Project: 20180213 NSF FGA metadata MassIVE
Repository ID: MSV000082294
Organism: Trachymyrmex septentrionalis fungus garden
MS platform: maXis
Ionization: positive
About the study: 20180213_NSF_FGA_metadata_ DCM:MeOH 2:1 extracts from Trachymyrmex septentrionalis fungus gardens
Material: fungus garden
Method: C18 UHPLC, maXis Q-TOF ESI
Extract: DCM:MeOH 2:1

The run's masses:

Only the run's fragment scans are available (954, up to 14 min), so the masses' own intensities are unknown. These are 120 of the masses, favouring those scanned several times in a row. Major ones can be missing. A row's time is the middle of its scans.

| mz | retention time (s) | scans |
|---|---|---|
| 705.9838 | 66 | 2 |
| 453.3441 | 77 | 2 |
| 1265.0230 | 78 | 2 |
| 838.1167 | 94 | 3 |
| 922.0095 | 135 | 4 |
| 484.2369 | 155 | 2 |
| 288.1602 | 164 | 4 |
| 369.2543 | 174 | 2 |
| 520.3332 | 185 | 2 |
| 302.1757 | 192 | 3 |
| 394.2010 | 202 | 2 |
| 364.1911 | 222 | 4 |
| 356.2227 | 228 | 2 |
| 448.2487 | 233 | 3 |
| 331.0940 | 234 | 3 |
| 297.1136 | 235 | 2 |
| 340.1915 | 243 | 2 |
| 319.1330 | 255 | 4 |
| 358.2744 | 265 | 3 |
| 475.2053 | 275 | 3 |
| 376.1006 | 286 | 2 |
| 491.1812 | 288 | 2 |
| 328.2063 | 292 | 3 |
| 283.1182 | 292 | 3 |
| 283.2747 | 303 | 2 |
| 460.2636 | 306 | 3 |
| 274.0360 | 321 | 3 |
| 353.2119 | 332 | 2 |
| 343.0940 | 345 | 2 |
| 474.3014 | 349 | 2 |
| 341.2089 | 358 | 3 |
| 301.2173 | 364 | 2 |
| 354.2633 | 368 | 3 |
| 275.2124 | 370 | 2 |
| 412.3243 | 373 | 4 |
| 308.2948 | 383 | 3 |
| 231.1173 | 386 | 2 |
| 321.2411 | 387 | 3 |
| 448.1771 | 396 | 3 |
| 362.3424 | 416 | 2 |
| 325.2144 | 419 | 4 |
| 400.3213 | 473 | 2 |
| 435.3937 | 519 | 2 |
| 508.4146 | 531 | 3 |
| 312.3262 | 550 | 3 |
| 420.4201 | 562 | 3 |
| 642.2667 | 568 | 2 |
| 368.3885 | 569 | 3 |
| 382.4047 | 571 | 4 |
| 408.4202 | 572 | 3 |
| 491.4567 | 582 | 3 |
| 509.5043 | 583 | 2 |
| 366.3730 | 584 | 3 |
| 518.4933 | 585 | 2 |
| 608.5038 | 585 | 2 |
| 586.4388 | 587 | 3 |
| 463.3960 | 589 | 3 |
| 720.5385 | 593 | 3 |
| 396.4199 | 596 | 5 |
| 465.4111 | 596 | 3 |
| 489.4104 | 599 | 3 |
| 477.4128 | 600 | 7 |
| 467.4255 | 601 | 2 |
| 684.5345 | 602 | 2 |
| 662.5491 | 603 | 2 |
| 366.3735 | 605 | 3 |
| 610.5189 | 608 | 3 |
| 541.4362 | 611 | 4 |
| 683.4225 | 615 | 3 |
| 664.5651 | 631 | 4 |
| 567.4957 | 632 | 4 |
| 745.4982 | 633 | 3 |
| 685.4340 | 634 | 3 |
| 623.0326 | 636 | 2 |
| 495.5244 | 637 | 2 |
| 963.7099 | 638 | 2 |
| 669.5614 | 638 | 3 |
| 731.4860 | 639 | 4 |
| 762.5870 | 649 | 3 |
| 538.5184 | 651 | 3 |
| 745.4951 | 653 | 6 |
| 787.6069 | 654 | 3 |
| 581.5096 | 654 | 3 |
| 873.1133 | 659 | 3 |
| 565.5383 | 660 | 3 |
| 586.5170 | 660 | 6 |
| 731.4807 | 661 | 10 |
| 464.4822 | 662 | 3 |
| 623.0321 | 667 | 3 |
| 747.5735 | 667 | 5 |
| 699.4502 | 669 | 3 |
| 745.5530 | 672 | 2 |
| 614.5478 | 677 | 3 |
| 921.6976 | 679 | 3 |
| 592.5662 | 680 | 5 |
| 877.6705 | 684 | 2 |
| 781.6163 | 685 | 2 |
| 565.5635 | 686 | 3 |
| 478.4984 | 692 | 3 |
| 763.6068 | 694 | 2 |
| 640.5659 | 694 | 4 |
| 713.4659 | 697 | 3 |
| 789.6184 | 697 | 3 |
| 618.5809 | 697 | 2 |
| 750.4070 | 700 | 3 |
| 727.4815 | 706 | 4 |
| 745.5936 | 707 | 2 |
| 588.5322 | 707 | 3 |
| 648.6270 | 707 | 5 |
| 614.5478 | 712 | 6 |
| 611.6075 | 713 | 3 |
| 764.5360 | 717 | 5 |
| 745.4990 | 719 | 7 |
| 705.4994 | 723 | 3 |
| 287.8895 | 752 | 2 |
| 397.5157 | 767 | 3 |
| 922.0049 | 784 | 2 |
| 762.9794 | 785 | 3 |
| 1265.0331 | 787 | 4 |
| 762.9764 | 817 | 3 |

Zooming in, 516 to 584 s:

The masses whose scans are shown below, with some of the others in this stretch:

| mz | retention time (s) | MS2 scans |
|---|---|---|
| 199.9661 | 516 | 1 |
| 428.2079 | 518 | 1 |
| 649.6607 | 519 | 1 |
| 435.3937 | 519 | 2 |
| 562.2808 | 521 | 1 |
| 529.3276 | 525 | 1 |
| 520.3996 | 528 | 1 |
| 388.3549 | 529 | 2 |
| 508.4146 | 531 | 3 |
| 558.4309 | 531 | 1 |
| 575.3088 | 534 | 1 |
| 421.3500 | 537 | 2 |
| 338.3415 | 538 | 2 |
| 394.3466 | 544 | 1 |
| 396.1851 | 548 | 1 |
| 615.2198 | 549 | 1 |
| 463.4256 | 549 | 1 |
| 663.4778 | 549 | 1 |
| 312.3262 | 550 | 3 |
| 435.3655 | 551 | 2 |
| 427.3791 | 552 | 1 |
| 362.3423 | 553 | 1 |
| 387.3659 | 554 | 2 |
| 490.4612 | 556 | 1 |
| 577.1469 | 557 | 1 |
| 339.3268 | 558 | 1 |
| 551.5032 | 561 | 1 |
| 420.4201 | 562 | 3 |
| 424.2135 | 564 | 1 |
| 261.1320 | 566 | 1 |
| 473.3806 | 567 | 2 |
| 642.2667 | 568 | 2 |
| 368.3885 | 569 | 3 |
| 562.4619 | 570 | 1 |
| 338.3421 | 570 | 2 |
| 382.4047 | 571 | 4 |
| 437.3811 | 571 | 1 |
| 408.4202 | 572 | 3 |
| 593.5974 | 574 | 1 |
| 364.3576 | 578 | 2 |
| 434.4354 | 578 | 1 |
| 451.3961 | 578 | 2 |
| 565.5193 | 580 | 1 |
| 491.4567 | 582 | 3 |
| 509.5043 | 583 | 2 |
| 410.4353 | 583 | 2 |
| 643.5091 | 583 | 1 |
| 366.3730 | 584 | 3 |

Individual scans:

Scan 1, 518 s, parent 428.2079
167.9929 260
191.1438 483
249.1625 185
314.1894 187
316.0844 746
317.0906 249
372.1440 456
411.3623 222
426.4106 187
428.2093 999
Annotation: Likely formula C25H33NOS2 ([M+H]+, ion C25H34NOS2+). Class: Benzothiazoles. This scan alone may not settle the call.
Assigned peaks: m/z 428.2093 C25H34NOS2+ precursor; m/z 372.1440 C21H26NOS2+ loss of C4H8; m/z 316.0844 C17H18NOS2+ loss of C8H16; m/z 314.1894 C23H24N+; m/z 249.1625 C19H21+ loss of C6H13NOS2; m/z 191.1438 C13H19O+; m/z 167.9929 C7H6NS2+

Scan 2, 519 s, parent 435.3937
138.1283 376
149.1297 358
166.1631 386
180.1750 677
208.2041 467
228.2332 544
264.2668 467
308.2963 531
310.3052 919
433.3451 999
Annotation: Low-mass fragments fit 138.1283 C9H16N+. No formula scored well. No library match.

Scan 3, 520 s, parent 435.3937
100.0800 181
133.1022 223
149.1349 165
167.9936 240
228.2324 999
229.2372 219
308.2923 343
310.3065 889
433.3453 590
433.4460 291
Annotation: No formula scored well. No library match.

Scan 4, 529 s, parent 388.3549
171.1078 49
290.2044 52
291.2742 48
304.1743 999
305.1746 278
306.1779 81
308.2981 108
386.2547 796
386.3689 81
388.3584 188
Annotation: Best ion formula, uncertain: C26H46NO+. This scan alone may not settle the call. Some main peaks are unassigned, so the spectrum may be mixed.

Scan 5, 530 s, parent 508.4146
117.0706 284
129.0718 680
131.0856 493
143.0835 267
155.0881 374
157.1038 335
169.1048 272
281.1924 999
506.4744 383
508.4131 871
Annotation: Low-mass fragments fit 131.0856 C10H11+, 117.0706 C9H9+. No formula scored well. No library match.

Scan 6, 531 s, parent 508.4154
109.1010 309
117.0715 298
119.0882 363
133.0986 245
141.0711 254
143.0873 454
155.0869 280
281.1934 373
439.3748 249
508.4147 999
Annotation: Low-mass fragments fit 109.1010 C8H13+. No formula scored well. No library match.

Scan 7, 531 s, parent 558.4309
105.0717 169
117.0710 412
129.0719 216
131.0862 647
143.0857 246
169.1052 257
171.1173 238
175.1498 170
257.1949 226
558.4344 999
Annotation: Low-mass fragments fit 171.1173 C13H15+, 143.0857 C11H11+, 131.0862 C10H11+. No formula scored well. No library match.

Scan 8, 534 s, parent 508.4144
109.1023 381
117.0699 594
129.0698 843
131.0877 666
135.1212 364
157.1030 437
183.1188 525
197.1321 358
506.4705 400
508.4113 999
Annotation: Low-mass fragments fit 129.0698 C10H9+, 117.0699 C9H9+, 109.1023 C8H13+. No formula scored well. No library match.

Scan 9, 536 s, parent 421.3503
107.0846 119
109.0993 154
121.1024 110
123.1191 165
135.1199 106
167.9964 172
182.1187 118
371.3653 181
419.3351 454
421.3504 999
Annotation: No formula scored well. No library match.

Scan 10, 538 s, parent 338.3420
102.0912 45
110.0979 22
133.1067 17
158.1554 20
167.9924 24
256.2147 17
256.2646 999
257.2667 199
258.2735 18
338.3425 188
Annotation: Likely formula C22H43NO ([M+H]+, ion C22H44NO+). This scan alone may not settle the call.
Assigned peaks: m/z 338.3425 C22H44NO+ precursor; m/z 256.2646 C16H34NO+ loss of C6H10; m/z 102.0912 C5H12NO+
Possible structures for C22H43NO [M+H]+ (probability): N-cyclohexylhexadecanamide, CCCCCCCCCCCCCCCC(=O)NC1CCCCC1: 31%; other: 69%

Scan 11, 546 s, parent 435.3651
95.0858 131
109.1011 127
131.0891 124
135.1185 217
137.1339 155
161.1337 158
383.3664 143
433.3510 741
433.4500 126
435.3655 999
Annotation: Low-mass fragments fit 109.1011 C8H13+, 95.0858 C7H11+. No formula scored well. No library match.

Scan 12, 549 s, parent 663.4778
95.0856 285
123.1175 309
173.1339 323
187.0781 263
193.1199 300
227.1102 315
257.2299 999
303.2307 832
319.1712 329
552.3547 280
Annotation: Low-mass fragments fit 123.1175 C9H15+, 95.0856 C7H11+. No formula scored well. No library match.

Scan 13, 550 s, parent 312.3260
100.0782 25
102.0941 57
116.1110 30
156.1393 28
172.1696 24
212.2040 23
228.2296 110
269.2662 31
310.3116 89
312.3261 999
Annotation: Likely formula C20H41NO ([M+H]+, ion C20H42NO+).

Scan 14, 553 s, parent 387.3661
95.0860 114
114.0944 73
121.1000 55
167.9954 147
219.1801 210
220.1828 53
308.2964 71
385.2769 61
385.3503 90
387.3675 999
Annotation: Low-mass fragments fit 95.0860 C7H11+. No formula scored well. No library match.

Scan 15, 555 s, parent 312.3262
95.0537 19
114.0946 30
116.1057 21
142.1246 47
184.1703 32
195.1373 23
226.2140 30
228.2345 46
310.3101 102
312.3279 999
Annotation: Best ion formula, uncertain: C20H42NO+.

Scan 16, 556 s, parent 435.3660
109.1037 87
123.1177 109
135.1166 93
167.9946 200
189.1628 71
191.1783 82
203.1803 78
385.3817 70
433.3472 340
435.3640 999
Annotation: Low-mass fragments fit 135.1166 C10H15+, 123.1177 C9H15+. No formula scored well. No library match.

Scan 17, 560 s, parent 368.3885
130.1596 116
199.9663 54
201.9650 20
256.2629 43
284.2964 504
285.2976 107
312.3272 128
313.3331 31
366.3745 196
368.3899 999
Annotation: Likely formula C24H49NO ([M+H]+, ion C24H50NO+). Class: Fatty Acyls.
Assigned peaks: m/z 368.3899 C24H50NO+ precursor; m/z 312.3272 C20H42NO+ loss of C4H8; m/z 284.2964 C18H38NO+ loss of C6H12; m/z 256.2629 C16H34NO+ loss of C8H16; m/z 130.1596 C8H20N+

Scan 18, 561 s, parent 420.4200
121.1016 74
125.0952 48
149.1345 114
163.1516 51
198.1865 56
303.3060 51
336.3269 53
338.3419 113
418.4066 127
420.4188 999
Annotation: Low-mass fragments fit 121.1016 C9H13+. No formula scored well. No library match.

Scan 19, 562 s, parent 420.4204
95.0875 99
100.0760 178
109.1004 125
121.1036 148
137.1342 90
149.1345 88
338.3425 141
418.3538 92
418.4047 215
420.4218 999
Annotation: No formula scored well. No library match.

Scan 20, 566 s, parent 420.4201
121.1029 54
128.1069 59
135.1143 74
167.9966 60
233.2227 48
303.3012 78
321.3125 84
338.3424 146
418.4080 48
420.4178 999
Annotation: No formula scored well. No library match.

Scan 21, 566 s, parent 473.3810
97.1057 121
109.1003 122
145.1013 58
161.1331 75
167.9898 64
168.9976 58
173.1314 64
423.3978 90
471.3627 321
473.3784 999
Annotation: Low-mass fragments fit 161.1331 C12H17+, 145.1013 C11H13+. No formula scored well. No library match.

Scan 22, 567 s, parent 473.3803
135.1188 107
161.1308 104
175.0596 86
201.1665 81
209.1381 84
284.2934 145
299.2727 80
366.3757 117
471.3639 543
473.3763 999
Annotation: No formula scored well. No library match.

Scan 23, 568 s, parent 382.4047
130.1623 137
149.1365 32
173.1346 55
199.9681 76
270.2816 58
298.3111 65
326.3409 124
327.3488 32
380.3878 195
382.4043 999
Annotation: Best ion formula, uncertain: C25H52NO+.

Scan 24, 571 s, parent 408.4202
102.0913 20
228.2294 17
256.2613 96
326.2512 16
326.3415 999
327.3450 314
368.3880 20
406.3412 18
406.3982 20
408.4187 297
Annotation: Likely formula C27H53NO ([M+H]+, ion C27H54NO+). Class: Fatty Acyls.
Assigned peaks: m/z 408.4187 C27H54NO+ precursor; m/z 326.3415 C21H44NO+ loss of C6H10; m/z 256.2613 C16H34NO+ loss of C11H20

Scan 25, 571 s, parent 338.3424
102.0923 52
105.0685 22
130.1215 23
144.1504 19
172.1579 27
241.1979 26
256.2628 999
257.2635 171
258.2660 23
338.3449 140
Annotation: Tentatively N-cyclohexylhexadecanamide, CCCCCCCCCCCCCCCC(=O)NC1CCCCC1 or a related isomer (C22H43NO, [M+H]+). Class: Fatty Acyls.
Assigned peaks: m/z 338.3449 C22H44NO+ precursor; m/z 256.2628 C16H34NO+ loss of C6H10; m/z 102.0923 C5H12NO+
Possible structures for C22H43NO [M+H]+ (probability): N-cyclohexylhexadecanamide, CCCCCCCCCCCCCCCC(=O)NC1CCCCC1: 43%; other: 57%

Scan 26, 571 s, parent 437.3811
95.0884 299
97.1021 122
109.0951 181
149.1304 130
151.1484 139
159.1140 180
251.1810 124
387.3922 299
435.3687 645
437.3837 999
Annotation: Low-mass fragments fit 151.1484 C11H19+, 97.1021 C7H13+. No formula scored well. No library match.

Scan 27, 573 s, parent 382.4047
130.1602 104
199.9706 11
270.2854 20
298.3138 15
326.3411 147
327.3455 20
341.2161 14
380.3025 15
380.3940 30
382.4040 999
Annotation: Likely amylamine-C20:0, CCCCCCCCCCCCCCCCCCCC(=O)NCCCCC or a close isomer (C25H51NO, [M+H]+).

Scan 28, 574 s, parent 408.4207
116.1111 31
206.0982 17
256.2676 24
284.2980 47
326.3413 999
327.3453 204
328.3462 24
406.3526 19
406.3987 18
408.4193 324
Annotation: Best ion formula, uncertain: C27H54NO+. This scan alone may not settle the call.
Assigned peaks: m/z 408.4193 C27H54NO+ precursor; m/z 326.3413 C21H44NO+ loss of C6H10

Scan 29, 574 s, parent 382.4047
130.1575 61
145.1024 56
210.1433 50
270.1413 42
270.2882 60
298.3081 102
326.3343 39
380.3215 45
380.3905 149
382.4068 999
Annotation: Ion formula C25H52NO+; adduct and structure open. This scan alone may not settle the call.

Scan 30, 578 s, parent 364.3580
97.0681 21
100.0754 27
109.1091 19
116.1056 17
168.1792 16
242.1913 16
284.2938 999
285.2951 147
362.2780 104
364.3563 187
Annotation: Tentative formulas, best first: C24H46NO+ 0.65. The first would be C24H45NO as [M+H]+. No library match.

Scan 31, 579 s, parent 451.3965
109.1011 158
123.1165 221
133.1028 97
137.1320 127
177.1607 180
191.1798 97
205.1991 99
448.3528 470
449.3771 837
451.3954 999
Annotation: Low-mass fragments fit 137.1320 C10H17+, 123.1165 C9H15+, 109.1011 C8H13+. No formula scored well. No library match.

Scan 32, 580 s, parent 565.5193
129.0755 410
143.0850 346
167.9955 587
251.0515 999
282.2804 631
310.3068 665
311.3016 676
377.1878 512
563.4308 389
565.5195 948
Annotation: Low-mass fragments fit 143.0850 C11H11+. No formula scored well. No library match.

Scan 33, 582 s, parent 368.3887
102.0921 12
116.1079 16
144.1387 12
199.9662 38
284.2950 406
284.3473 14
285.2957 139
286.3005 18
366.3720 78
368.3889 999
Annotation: Likely formula C24H49NO ([M+H]+, ion C24H50NO+).
Assigned peaks: m/z 368.3889 C24H50NO+ precursor; m/z 284.2950 C18H38NO+ loss of C6H12
Possible structures for C24H49NO [M+H]+ (probability): N-hexyloctadecanamide, CCCCCCCCCCCCCCCCCC(=O)NCCCCCC: 20%; other: 80%

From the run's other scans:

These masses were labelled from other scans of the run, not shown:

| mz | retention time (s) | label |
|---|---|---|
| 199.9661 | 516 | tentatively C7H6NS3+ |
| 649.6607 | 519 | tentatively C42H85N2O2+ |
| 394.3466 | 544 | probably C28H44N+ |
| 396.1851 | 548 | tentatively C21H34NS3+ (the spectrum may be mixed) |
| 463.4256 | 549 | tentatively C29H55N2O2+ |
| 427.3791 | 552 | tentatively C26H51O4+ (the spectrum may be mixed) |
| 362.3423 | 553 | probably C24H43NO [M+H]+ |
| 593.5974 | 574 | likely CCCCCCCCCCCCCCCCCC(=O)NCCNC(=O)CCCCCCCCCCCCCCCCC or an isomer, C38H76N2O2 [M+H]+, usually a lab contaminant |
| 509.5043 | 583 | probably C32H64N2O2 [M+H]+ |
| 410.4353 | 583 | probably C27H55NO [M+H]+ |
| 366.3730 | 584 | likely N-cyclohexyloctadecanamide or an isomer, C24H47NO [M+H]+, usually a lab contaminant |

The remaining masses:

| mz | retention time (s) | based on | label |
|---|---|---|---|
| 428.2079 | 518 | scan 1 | probably C25H33NOS2 [M+H]+ |
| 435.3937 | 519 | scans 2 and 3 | unlabelled |
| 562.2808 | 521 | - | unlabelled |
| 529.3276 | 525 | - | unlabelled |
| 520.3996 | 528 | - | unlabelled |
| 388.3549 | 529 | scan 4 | tentatively C26H46NO+ (the spectrum may be mixed) |
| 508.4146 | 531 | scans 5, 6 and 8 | unlabelled |
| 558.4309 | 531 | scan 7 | unlabelled |
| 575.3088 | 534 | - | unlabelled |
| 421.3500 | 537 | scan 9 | unlabelled |
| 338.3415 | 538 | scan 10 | probably C22H43NO [M+H]+ |
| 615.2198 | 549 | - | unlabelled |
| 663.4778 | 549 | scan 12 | unlabelled |
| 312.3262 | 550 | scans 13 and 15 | probably C20H41NO [M+H]+ |
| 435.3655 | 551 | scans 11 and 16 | unlabelled |
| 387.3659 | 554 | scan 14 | unlabelled |
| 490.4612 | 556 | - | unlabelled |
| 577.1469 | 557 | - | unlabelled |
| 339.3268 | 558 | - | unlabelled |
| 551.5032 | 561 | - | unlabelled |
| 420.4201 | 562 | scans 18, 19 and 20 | unlabelled |
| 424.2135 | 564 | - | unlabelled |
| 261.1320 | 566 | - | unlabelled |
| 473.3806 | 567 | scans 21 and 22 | unlabelled |
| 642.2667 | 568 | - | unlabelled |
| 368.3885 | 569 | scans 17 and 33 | probably C24H49NO [M+H]+ |
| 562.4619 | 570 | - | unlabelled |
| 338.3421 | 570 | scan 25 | tentatively N-cyclohexylhexadecanamide or an isomer, C22H43NO [M+H]+, usually a lab contaminant |
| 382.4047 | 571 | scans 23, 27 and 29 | likely amylamine-C20:0 or an isomer, C25H51NO [M+H]+ |
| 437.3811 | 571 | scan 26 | unlabelled |
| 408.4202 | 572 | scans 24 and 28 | probably C27H53NO [M+H]+ |
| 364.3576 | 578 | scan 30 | unlabelled |
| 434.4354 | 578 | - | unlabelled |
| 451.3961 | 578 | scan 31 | unlabelled |
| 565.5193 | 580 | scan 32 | unlabelled |
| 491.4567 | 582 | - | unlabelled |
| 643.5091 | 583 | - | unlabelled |